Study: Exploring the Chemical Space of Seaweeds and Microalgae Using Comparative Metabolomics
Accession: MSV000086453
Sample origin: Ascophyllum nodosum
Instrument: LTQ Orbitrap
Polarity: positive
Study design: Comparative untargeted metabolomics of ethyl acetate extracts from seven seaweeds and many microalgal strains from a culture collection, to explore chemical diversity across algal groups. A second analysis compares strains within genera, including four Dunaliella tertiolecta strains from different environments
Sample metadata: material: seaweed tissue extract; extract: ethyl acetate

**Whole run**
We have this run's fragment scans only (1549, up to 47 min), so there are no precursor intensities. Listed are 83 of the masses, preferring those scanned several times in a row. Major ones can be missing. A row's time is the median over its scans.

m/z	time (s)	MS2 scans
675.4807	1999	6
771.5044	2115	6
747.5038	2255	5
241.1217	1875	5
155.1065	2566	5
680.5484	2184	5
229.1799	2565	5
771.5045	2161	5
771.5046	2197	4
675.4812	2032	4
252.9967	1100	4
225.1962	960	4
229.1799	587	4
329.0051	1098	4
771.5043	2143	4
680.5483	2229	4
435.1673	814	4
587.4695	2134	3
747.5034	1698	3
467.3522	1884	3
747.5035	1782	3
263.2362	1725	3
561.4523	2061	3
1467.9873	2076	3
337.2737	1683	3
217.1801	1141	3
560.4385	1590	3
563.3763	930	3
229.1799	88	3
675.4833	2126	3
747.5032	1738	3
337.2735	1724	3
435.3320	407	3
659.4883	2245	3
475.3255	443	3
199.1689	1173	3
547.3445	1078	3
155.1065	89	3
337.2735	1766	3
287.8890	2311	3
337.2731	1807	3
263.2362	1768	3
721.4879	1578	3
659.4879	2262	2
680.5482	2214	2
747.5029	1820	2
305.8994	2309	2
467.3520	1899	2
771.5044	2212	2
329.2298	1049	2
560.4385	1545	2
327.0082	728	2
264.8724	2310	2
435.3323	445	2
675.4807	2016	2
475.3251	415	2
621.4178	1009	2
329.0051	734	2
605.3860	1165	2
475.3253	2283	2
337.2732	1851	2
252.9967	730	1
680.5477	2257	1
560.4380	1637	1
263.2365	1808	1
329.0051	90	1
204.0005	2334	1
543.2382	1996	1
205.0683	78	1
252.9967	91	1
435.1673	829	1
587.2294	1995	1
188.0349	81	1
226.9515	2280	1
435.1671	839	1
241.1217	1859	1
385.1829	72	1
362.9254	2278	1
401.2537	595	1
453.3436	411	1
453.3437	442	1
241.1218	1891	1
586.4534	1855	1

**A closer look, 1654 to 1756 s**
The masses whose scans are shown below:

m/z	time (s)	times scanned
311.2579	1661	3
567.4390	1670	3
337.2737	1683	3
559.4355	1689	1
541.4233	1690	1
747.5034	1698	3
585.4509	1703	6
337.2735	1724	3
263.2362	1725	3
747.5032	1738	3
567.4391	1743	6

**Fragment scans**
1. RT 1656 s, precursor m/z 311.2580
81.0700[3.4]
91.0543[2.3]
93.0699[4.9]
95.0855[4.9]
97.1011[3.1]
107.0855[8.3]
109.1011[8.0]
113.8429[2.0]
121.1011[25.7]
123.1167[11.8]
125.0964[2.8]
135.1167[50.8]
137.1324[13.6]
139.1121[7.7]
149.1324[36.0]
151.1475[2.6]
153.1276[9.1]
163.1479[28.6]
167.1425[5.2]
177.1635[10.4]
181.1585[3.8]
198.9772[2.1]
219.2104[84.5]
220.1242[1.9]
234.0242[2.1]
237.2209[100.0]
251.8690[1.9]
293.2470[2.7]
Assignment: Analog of FA 16:1 methyl ester; mass difference +42.0106, +C2H2O. So [M+H]+ of C19H34O3. The link is tentative.
Peak assignments: m/z 81.0700 C6H9+ | m/z 93.0699 C7H9+ | m/z 95.0855 C7H11+ | m/z 97.1011 C7H13+ | m/z 107.0855 C8H11+ | m/z 109.1011 C8H13+ | m/z 121.1011 C9H13+ (C10H22O3 lost) | m/z 123.1167 C9H15+ (C10H20O3 lost) | m/z 125.0964 C8H13O+ (C11H22O2 lost) | m/z 135.1167 C10H15+ (C9H20O3 lost) | m/z 137.1324 C10H17+ (C9H18O3 lost) | m/z 139.1121 C9H15O+ (C10H20O2 lost) | m/z 149.1324 C11H17+ (C8H18O3 lost) | m/z 153.1276 C10H17O+ (C9H18O2 lost) | m/z 163.1479 C12H19+ (C7H16O3 lost) | m/z 167.1425 C11H19O+ (C8H16O2 lost) | m/z 177.1635 C13H21+ (C6H14O3 lost) | m/z 181.1585 C12H21O+ (C7H14O2 lost) | m/z 219.2104 C16H27+ (C3H8O3 lost) | m/z 237.2209 C16H29O+ (C3H6O2 lost)

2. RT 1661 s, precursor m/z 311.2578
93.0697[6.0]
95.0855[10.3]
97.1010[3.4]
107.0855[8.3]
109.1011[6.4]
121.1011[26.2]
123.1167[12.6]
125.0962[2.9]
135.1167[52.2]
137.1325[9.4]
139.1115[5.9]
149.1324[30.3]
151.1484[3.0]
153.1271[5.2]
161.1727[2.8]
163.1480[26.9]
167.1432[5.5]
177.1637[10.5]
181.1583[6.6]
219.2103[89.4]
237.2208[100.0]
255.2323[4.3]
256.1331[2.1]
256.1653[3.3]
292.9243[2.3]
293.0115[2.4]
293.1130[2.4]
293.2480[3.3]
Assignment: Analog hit: MG 18:1 | [M+H-H2O]+ | delta -28.0313 | -C2H4. That gives C19H35O3+. Treat the relationship as a lead only.
Peak assignments: m/z 93.0697 C7H9+ | m/z 95.0855 C7H11+ | m/z 97.1010 C7H13+ | m/z 107.0855 C8H11+ | m/z 109.1011 C8H13+ | m/z 121.1011 C9H13+ (C10H22O3 lost) | m/z 123.1167 C9H15+ (C10H20O3 lost) | m/z 125.0962 C8H13O+ (C11H22O2 lost) | m/z 135.1167 C10H15+ (C9H20O3 lost) | m/z 137.1325 C10H17+ (C9H18O3 lost) | m/z 139.1115 C9H15O+ (C10H20O2 lost) | m/z 149.1324 C11H17+ (C8H18O3 lost) | m/z 151.1484 C11H19+ (C8H16O3 lost) | m/z 153.1271 C10H17O+ (C9H18O2 lost) | m/z 163.1480 C12H19+ (C7H16O3 lost) | m/z 167.1432 C11H19O+ (C8H16O2 lost) | m/z 177.1637 C13H21+ (C6H14O3 lost) | m/z 181.1583 C12H21O+ (C7H14O2 lost) | m/z 219.2103 C16H27+ (C3H8O3 lost) | m/z 237.2208 C16H29O+ (C3H6O2 lost) | m/z 255.2323 C16H31O2+ (C3H4O lost)

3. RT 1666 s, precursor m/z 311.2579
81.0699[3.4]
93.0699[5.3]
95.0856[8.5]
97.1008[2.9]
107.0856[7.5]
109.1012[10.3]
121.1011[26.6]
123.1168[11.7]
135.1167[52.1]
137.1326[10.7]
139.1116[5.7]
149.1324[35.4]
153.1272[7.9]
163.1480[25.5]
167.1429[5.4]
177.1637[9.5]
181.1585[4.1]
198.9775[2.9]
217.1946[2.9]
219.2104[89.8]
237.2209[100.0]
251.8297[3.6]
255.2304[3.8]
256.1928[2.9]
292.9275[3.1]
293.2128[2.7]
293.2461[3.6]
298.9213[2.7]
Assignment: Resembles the [M+H-H2O]+ spectrum of MG 18:1 (m/z 339.2894); the precursor differs by -C2H4. That gives C19H35O3+. Treat the relationship as a lead only.
Peak assignments: m/z 81.0699 C6H9+ | m/z 93.0699 C7H9+ | m/z 95.0856 C7H11+ | m/z 97.1008 C7H13+ | m/z 107.0856 C8H11+ | m/z 109.1012 C8H13+ | m/z 121.1011 C9H13+ (C10H22O3 lost) | m/z 123.1168 C9H15+ (C10H20O3 lost) | m/z 135.1167 C10H15+ (C9H20O3 lost) | m/z 137.1326 C10H17+ (C9H18O3 lost) | m/z 139.1116 C9H15O+ (C10H20O2 lost) | m/z 149.1324 C11H17+ (C8H18O3 lost) | m/z 153.1272 C10H17O+ (C9H18O2 lost) | m/z 163.1480 C12H19+ (C7H16O3 lost) | m/z 167.1429 C11H19O+ (C8H16O2 lost) | m/z 177.1637 C13H21+ (C6H14O3 lost) | m/z 181.1585 C12H21O+ (C7H14O2 lost) | m/z 219.2104 C16H27+ (C3H8O3 lost) | m/z 237.2209 C16H29O+ (C3H6O2 lost)

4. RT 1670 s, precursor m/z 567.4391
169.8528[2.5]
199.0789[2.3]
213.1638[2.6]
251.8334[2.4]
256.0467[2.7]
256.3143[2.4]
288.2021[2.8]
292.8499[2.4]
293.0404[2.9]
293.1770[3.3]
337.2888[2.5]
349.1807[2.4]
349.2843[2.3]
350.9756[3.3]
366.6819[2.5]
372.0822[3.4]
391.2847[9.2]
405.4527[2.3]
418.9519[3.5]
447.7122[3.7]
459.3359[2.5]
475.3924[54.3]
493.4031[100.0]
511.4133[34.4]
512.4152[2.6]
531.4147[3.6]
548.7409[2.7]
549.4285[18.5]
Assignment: Mass differences fit H2O to 549.4285. Candidate ion formulas, none certain: C35H60NaO4+, score 0.13. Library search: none.

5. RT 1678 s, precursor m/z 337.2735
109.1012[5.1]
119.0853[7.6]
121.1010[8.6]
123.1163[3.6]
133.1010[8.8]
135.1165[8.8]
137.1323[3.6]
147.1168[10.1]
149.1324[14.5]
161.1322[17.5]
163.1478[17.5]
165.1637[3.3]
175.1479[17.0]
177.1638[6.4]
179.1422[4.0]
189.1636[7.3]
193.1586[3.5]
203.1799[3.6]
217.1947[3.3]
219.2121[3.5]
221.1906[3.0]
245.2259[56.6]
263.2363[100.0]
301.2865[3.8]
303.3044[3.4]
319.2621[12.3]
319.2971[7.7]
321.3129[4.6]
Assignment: Ion formula C21H37O3+; adduct and structure open. Estimated probability 1.00.
Peak assignments: m/z 109.1012 C8H13+ | m/z 119.0853 C9H11+ | m/z 121.1010 C9H13+ | m/z 133.1010 C10H13+ | m/z 135.1165 C10H15+ | m/z 147.1168 C11H15+ (C10H22O3 lost) | m/z 149.1324 C11H17+ (C10H20O3 lost) | m/z 161.1322 C12H17+ (C9H20O3 lost) | m/z 163.1478 C12H19+ (C9H18O3 lost) | m/z 175.1479 C13H19+ (C8H18O3 lost) | m/z 177.1638 C13H21+ (C8H16O3 lost) | m/z 189.1636 C14H21+ (C7H16O3 lost) | m/z 245.2259 C18H29+ (C3H8O3 lost) | m/z 263.2363 C18H31O+ (C3H6O2 lost)

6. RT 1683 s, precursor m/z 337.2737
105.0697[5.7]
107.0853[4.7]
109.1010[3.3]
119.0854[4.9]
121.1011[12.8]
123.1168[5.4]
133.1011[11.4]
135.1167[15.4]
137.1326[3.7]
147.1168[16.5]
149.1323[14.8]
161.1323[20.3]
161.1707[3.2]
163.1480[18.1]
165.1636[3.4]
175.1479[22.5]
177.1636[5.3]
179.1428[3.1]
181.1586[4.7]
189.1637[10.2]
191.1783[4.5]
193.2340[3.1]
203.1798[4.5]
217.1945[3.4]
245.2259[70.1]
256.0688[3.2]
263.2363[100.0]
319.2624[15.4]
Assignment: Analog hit: MG 18:2 | [M+H]+ | delta -18.0106 | -H2O. That gives C21H37O3+. The formula is firmer than the structure.
Peak assignments: m/z 105.0697 C8H9+ | m/z 107.0853 C8H11+ | m/z 109.1010 C8H13+ | m/z 119.0854 C9H11+ | m/z 121.1011 C9H13+ | m/z 123.1168 C9H15+ | m/z 133.1011 C10H13+ | m/z 135.1167 C10H15+ | m/z 137.1326 C10H17+ | m/z 147.1168 C11H15+ (C10H22O3 lost) | m/z 149.1323 C11H17+ (C10H20O3 lost) | m/z 161.1323 C12H17+ (C9H20O3 lost) | m/z 163.1480 C12H19+ (C9H18O3 lost) | m/z 165.1636 C12H21+ (C9H16O3 lost) | m/z 175.1479 C13H19+ (C8H18O3 lost) | m/z 177.1636 C13H21+ (C8H16O3 lost) | m/z 179.1428 C12H19O+ (C9H18O2 lost) | m/z 181.1586 C12H21O+ (C9H16O2 lost) | m/z 189.1637 C14H21+ (C7H16O3 lost) | m/z 203.1798 C15H23+ (C6H14O3 lost) | m/z 217.1945 C16H25+ (C5H12O3 lost) | m/z 245.2259 C18H29+ (C3H8O3 lost) | m/z 263.2363 C18H31O+ (C3H6O2 lost) | m/z 319.2624 C21H35O2+ (H2O lost)

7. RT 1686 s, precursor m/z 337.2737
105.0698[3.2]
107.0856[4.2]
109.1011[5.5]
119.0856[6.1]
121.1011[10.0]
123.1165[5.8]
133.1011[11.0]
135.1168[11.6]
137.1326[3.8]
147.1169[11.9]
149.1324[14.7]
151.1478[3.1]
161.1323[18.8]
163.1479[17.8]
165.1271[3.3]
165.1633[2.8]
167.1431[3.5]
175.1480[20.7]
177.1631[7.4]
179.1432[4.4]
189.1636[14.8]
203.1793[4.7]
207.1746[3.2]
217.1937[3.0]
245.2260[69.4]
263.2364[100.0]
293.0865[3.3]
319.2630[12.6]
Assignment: Ion formula C21H37O3+; adduct and structure open. Estimated probability 1.00.
Peak assignments: m/z 107.0856 C8H11+ | m/z 109.1011 C8H13+ | m/z 119.0856 C9H11+ | m/z 121.1011 C9H13+ | m/z 123.1165 C9H15+ | m/z 133.1011 C10H13+ | m/z 135.1168 C10H15+ | m/z 147.1169 C11H15+ (C10H22O3 lost) | m/z 149.1324 C11H17+ (C10H20O3 lost) | m/z 161.1323 C12H17+ (C9H20O3 lost) | m/z 163.1479 C12H19+ (C9H18O3 lost) | m/z 175.1480 C13H19+ (C8H18O3 lost) | m/z 177.1631 C13H21+ (C8H16O3 lost) | m/z 179.1432 C12H19O+ (C9H18O2 lost) | m/z 189.1636 C14H21+ (C7H16O3 lost) | m/z 203.1793 C15H23+ (C6H14O3 lost) | m/z 245.2260 C18H29+ (C3H8O3 lost) | m/z 263.2364 C18H31O+ (C3H6O2 lost) | m/z 319.2630 C21H35O2+ (H2O lost)

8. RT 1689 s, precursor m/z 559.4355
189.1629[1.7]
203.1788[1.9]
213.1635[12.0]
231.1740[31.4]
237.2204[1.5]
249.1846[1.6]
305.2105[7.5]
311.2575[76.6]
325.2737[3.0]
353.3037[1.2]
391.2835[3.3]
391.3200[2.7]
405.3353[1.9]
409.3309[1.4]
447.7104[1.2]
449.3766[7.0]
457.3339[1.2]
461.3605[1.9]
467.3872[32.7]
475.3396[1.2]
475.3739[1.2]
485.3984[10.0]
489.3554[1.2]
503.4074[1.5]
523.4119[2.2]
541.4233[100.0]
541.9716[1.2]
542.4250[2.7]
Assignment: Ion formula C35H59O5+; adduct and structure open. Estimated probability 0.98.
Peak assignments: m/z 213.1635 C16H21+ | m/z 231.1740 C16H23O+ | m/z 305.2105 C19H29O3+ | m/z 311.2575 C19H35O3+ | m/z 449.3766 C32H49O+ | m/z 467.3872 C32H51O2+ (C3H8O3 lost) | m/z 485.3984 C32H53O3+ (C3H6O2 lost)

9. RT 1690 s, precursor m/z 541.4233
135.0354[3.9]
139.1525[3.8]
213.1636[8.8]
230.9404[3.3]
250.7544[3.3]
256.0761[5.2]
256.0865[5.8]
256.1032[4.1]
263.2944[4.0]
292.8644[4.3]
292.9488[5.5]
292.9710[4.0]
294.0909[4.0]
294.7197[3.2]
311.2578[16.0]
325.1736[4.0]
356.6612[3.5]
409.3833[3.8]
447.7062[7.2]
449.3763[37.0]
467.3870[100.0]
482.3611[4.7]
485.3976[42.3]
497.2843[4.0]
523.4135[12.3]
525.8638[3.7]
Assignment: Mass differences fit H2O to 523.4135. Candidate ion formulas, none certain: C33H58NaO4+, score 0.20. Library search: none.

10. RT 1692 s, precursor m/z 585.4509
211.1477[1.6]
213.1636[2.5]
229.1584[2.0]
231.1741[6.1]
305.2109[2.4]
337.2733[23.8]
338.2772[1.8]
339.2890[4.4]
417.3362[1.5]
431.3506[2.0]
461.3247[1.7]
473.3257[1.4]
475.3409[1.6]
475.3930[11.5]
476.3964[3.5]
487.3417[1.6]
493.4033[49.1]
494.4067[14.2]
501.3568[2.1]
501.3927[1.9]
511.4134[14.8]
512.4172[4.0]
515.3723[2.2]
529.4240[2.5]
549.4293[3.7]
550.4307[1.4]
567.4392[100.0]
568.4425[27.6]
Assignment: Formula only (level 4): ion C37H61O5+; adduct uncertain.
Peak assignments: m/z 231.1741 C16H23O+ | m/z 337.2733 C21H37O3+ | m/z 339.2890 C21H39O3+ | m/z 475.3930 C34H51O+ | m/z 493.4033 C34H53O2+ (C3H8O3 lost) | m/z 511.4134 C34H55O3+ (C3H6O2 lost) | m/z 567.4392 C37H59O4+ (H2O lost)

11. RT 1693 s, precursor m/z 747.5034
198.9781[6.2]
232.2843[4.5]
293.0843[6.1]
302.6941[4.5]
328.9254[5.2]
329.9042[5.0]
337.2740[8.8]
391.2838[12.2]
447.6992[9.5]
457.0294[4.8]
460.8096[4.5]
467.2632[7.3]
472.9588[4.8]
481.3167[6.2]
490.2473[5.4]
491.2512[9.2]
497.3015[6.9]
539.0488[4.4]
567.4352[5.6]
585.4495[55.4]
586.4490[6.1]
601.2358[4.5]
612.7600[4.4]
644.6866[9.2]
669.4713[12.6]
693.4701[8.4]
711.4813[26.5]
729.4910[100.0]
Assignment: Mass differences fit H2O to 729.4910, 2 H2O to 711.4813, C6H10O5 to 585.4495. No formula scored well. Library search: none.

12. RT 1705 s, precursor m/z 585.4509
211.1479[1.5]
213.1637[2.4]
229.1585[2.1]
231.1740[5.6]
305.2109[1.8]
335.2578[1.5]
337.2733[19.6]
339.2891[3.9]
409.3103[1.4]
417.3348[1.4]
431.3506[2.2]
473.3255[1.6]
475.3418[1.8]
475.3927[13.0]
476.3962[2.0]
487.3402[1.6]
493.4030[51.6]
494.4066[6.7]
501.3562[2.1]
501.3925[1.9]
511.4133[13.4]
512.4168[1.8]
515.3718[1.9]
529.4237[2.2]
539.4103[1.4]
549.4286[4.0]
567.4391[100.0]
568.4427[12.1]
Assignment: The ion is best explained as C37H61O5+.
Peak assignments: m/z 231.1740 C16H23O+ | m/z 337.2733 C21H37O3+ | m/z 475.3927 C34H51O+ | m/z 493.4030 C34H53O2+ (C3H8O3 lost) | m/z 511.4133 C34H55O3+ (C3H6O2 lost) | m/z 567.4391 C37H59O4+ (H2O lost)

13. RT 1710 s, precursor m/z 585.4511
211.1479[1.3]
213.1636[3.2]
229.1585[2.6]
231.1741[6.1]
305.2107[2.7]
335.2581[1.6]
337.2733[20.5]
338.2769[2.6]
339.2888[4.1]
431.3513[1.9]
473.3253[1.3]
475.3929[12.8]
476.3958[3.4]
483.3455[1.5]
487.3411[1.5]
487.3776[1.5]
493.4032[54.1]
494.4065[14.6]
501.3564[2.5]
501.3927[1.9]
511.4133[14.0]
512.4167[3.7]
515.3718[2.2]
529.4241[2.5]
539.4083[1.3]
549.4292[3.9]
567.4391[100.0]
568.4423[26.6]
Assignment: The ion is best explained as C37H61O5+.
Peak assignments: m/z 231.1741 C16H23O+ | m/z 337.2733 C21H37O3+ | m/z 339.2888 C21H39O3+ | m/z 475.3929 C34H51O+ | m/z 493.4032 C34H53O2+ (C3H8O3 lost) | m/z 511.4133 C34H55O3+ (C3H6O2 lost) | m/z 567.4391 C37H59O4+ (H2O lost)

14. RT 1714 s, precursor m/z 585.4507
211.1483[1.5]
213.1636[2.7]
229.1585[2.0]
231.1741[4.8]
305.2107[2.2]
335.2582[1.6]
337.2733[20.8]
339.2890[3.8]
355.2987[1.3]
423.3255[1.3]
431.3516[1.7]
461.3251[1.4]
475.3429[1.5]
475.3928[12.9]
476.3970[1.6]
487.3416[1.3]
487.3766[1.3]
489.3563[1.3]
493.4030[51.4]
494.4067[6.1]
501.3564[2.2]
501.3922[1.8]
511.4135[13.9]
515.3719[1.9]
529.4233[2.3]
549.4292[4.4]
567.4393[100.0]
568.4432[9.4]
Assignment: The ion is best explained as C37H61O5+.
Peak assignments: m/z 231.1741 C16H23O+ | m/z 337.2733 C21H37O3+ | m/z 475.3928 C34H51O+ | m/z 493.4030 C34H53O2+ (C3H8O3 lost) | m/z 511.4135 C34H55O3+ (C3H6O2 lost) | m/z 549.4292 C37H57O3+ (2 H2O lost) | m/z 567.4393 C37H59O4+ (H2O lost)

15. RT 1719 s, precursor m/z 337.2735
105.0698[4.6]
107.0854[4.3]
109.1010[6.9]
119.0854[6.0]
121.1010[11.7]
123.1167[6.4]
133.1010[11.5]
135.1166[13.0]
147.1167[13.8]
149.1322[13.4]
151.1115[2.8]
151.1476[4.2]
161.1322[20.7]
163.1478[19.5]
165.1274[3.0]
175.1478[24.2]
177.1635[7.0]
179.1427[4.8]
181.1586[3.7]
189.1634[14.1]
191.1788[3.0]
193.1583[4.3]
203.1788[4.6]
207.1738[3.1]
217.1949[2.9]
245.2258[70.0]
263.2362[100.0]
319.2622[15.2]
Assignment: Ion formula C21H37O3+; adduct and structure open. Estimated probability 1.00.
Peak assignments: m/z 105.0698 C8H9+ | m/z 107.0854 C8H11+ | m/z 109.1010 C8H13+ | m/z 119.0854 C9H11+ | m/z 121.1010 C9H13+ | m/z 123.1167 C9H15+ | m/z 133.1010 C10H13+ | m/z 135.1166 C10H15+ | m/z 147.1167 C11H15+ (C10H22O3 lost) | m/z 149.1322 C11H17+ (C10H20O3 lost) | m/z 151.1476 C11H19+ (C10H18O3 lost) | m/z 161.1322 C12H17+ (C9H20O3 lost) | m/z 163.1478 C12H19+ (C9H18O3 lost) | m/z 175.1478 C13H19+ (C8H18O3 lost) | m/z 177.1635 C13H21+ (C8H16O3 lost) | m/z 179.1427 C12H19O+ (C9H18O2 lost) | m/z 189.1634 C14H21+ (C7H16O3 lost) | m/z 193.1583 C13H21O+ (C8H16O2 lost) | m/z 203.1788 C15H23+ (C6H14O3 lost) | m/z 245.2258 C18H29+ (C3H8O3 lost) | m/z 263.2362 C18H31O+ (C3H6O2 lost) | m/z 319.2622 C21H35O2+ (H2O lost)

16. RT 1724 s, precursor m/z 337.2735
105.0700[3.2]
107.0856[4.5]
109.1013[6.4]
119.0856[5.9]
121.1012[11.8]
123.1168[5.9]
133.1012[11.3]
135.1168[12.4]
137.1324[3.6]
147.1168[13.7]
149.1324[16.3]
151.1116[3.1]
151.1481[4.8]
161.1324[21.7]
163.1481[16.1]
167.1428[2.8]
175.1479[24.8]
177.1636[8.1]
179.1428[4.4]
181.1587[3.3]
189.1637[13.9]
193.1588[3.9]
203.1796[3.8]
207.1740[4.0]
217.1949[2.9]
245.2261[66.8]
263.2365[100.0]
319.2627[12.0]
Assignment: Ion formula C21H37O3+; adduct and structure open. Estimated probability 1.00.
Peak assignments: m/z 107.0856 C8H11+ | m/z 109.1013 C8H13+ | m/z 119.0856 C9H11+ | m/z 121.1012 C9H13+ | m/z 123.1168 C9H15+ | m/z 133.1012 C10H13+ | m/z 135.1168 C10H15+ | m/z 147.1168 C11H15+ (C10H22O3 lost) | m/z 149.1324 C11H17+ (C10H20O3 lost) | m/z 151.1481 C11H19+ (C10H18O3 lost) | m/z 161.1324 C12H17+ (C9H20O3 lost) | m/z 163.1481 C12H19+ (C9H18O3 lost) | m/z 175.1479 C13H19+ (C8H18O3 lost) | m/z 177.1636 C13H21+ (C8H16O3 lost) | m/z 179.1428 C12H19O+ (C9H18O2 lost) | m/z 189.1637 C14H21+ (C7H16O3 lost) | m/z 245.2261 C18H29+ (C3H8O3 lost) | m/z 263.2365 C18H31O+ (C3H6O2 lost) | m/z 319.2627 C21H35O2+ (H2O lost)

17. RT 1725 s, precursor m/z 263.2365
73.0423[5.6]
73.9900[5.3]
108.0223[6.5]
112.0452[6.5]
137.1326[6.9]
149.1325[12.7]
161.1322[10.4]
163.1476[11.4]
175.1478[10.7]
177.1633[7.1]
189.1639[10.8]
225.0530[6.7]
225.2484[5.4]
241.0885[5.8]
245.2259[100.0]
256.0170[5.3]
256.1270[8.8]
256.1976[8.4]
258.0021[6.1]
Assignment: Ion formula C18H31O+; adduct and structure open. Estimated probability 0.98.
Peak assignments: m/z 137.1326 C10H17+ (C8H14O lost) | m/z 149.1325 C11H17+ (C7H14O lost) | m/z 161.1322 C12H17+ (C6H14O lost) | m/z 163.1476 C12H19+ (C6H12O lost) | m/z 175.1478 C13H19+ (C5H12O lost) | m/z 177.1633 C13H21+ (C5H10O lost) | m/z 189.1639 C14H21+ (C4H10O lost) | m/z 245.2259 C18H29+ (H2O lost)

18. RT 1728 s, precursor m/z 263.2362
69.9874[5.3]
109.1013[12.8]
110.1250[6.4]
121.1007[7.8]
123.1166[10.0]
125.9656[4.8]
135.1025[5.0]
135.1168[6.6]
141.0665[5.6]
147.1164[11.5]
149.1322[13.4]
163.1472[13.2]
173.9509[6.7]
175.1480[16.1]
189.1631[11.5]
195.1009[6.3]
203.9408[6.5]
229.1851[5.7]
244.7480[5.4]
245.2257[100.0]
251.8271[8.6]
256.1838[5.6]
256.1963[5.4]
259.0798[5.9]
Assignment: Tentative composition C18H31O+. This scan alone may not settle the call. Estimated probability 0.88.
Peak assignments: m/z 109.1013 C8H13+ (C10H18O lost) | m/z 121.1007 C9H13+ (C9H18O lost) | m/z 123.1166 C9H15+ (C9H16O lost) | m/z 135.1168 C10H15+ (C8H16O lost) | m/z 147.1164 C11H15+ (C7H16O lost) | m/z 149.1322 C11H17+ (C7H14O lost) | m/z 163.1472 C12H19+ (C6H12O lost) | m/z 175.1480 C13H19+ (C5H12O lost) | m/z 189.1631 C14H21+ (C4H10O lost) | m/z 245.2257 C18H29+ (H2O lost)

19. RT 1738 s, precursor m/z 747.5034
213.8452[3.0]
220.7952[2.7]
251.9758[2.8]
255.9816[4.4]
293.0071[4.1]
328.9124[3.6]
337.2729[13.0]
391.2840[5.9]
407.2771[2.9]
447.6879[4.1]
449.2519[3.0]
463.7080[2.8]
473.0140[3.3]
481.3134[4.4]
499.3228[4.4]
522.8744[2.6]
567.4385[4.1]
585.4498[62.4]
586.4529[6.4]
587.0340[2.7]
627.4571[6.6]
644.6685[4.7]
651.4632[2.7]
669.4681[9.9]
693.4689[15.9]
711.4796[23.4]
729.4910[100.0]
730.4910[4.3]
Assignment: Mass differences fit H2O to 729.4910, C6H10O5 to 585.4498. No formula scored well. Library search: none.

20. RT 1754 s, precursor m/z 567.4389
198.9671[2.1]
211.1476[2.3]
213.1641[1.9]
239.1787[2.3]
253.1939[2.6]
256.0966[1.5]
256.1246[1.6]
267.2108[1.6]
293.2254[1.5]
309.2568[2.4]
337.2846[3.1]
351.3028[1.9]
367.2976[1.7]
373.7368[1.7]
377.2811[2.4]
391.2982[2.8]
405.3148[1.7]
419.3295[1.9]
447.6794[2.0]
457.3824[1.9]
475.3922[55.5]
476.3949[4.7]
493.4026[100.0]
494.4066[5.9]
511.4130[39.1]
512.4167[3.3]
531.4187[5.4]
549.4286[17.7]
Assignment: Mass differences fit H2O to 549.4286. Candidate ion formulas, none certain: C30H64O7P+, score 0.82; C35H60NaO4+, score 0.15. If right, neutral C30H63O7P, [M+H]+. Assuming C30H64O7P+: assigned product ions: 549.4286 C30H62O6P+, 531.4187 C30H60O5P+, 511.4130 C27H60O6P+, 493.4026 C27H58O5P+, 475.3922 C27H56O4P+. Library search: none.

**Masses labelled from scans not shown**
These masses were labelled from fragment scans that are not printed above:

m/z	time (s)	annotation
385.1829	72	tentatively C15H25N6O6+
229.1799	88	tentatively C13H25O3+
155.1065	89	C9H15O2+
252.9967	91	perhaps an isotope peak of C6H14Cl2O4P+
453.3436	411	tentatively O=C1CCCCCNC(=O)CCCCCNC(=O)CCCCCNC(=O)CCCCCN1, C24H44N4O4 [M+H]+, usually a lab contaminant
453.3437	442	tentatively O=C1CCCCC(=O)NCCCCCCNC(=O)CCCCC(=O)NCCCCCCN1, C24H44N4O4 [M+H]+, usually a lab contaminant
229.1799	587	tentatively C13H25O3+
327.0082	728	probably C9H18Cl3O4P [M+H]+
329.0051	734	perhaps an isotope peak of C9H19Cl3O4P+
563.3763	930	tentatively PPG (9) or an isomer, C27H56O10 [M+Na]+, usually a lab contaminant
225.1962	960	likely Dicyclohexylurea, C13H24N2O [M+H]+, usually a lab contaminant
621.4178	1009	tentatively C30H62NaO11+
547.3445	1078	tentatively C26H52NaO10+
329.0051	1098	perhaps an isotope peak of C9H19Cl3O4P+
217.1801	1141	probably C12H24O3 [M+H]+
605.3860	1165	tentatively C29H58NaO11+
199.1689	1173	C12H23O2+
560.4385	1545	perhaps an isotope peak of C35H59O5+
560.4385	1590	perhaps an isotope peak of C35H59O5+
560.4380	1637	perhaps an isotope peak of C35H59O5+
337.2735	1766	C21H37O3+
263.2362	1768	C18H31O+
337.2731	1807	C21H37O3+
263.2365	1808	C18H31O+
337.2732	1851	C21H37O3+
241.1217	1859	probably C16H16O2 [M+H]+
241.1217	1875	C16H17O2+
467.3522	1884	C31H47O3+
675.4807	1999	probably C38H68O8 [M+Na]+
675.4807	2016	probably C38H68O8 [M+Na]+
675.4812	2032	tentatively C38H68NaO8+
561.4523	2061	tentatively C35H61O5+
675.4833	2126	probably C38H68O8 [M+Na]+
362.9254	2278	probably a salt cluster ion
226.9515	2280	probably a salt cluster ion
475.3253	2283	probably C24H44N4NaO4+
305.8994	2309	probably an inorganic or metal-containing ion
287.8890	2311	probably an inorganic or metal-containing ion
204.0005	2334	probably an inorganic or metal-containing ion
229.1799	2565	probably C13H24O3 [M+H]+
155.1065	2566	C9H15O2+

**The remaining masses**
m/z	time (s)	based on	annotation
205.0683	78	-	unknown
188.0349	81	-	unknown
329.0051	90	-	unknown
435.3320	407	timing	probably [M+H-H2O]+ of the molecule that gives 453.3436 (tentatively O=C1CCCCCNC(=O)CCCCCNC(=O)CCCCCNC(=O)CCCCCN1), usually a lab contaminant
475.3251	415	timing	probably [M+Na]+ of the molecule that gives 453.3436 (tentatively O=C1CCCCCNC(=O)CCCCCNC(=O)CCCCCNC(=O)CCCCCN1), usually a lab contaminant
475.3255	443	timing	probably [M+Na]+ of the molecule that gives 453.3437 (tentatively O=C1CCCCC(=O)NCCCCCCNC(=O)CCCCC(=O)NCCCCCCN1), usually a lab contaminant
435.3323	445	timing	probably [M+H-H2O]+ of the molecule that gives 453.3437 (tentatively O=C1CCCCC(=O)NCCCCCCNC(=O)CCCCC(=O)NCCCCCCN1), usually a lab contaminant
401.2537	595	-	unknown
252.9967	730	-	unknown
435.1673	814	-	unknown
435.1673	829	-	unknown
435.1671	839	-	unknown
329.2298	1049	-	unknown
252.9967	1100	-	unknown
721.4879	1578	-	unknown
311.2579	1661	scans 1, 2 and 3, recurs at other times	probably C19H34O3 [M+H]+ (perhaps background, or a peak's tail)
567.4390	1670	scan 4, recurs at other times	unknown (perhaps background, or a peak's tail)
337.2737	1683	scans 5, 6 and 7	C21H37O3+
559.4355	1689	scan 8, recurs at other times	C35H59O5+ (perhaps background, or a peak's tail)
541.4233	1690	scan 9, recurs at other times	unknown (perhaps background, or a peak's tail)
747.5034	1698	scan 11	unknown
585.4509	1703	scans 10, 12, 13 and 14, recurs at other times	C37H61O5+ (perhaps background, or a peak's tail)
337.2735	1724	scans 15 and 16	C21H37O3+
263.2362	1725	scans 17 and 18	C18H31O+
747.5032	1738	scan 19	unknown
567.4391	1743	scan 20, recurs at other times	unknown (perhaps background, or a peak's tail)
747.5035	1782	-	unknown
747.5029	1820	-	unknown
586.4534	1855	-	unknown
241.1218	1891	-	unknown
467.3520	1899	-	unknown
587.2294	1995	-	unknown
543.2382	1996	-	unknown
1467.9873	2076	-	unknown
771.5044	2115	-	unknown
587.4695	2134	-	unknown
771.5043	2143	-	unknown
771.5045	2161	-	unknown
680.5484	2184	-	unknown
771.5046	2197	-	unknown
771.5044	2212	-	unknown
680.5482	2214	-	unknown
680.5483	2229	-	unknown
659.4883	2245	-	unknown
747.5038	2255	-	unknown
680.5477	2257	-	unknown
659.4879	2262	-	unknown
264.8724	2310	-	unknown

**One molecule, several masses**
- At 411 s, 3 masses probably come from one molecule, tentatively O=C1CCCCCNC(=O)CCCCCNC(=O)CCCCCNC(=O)CCCCCN1 (C24H44N4O4), usually a lab contaminant: 453.3436 [M+H]+, 475.3251 [M+Na]+ and 435.3320 [M+H-H2O]+.
- At 442 s, 3 masses probably come from one molecule, tentatively O=C1CCCCC(=O)NCCCCCCNC(=O)CCCCC(=O)NCCCCCCN1 (C24H44N4O4), usually a lab contaminant: 453.3437 [M+H]+, 475.3255 [M+Na]+ and 435.3323 [M+H-H2O]+.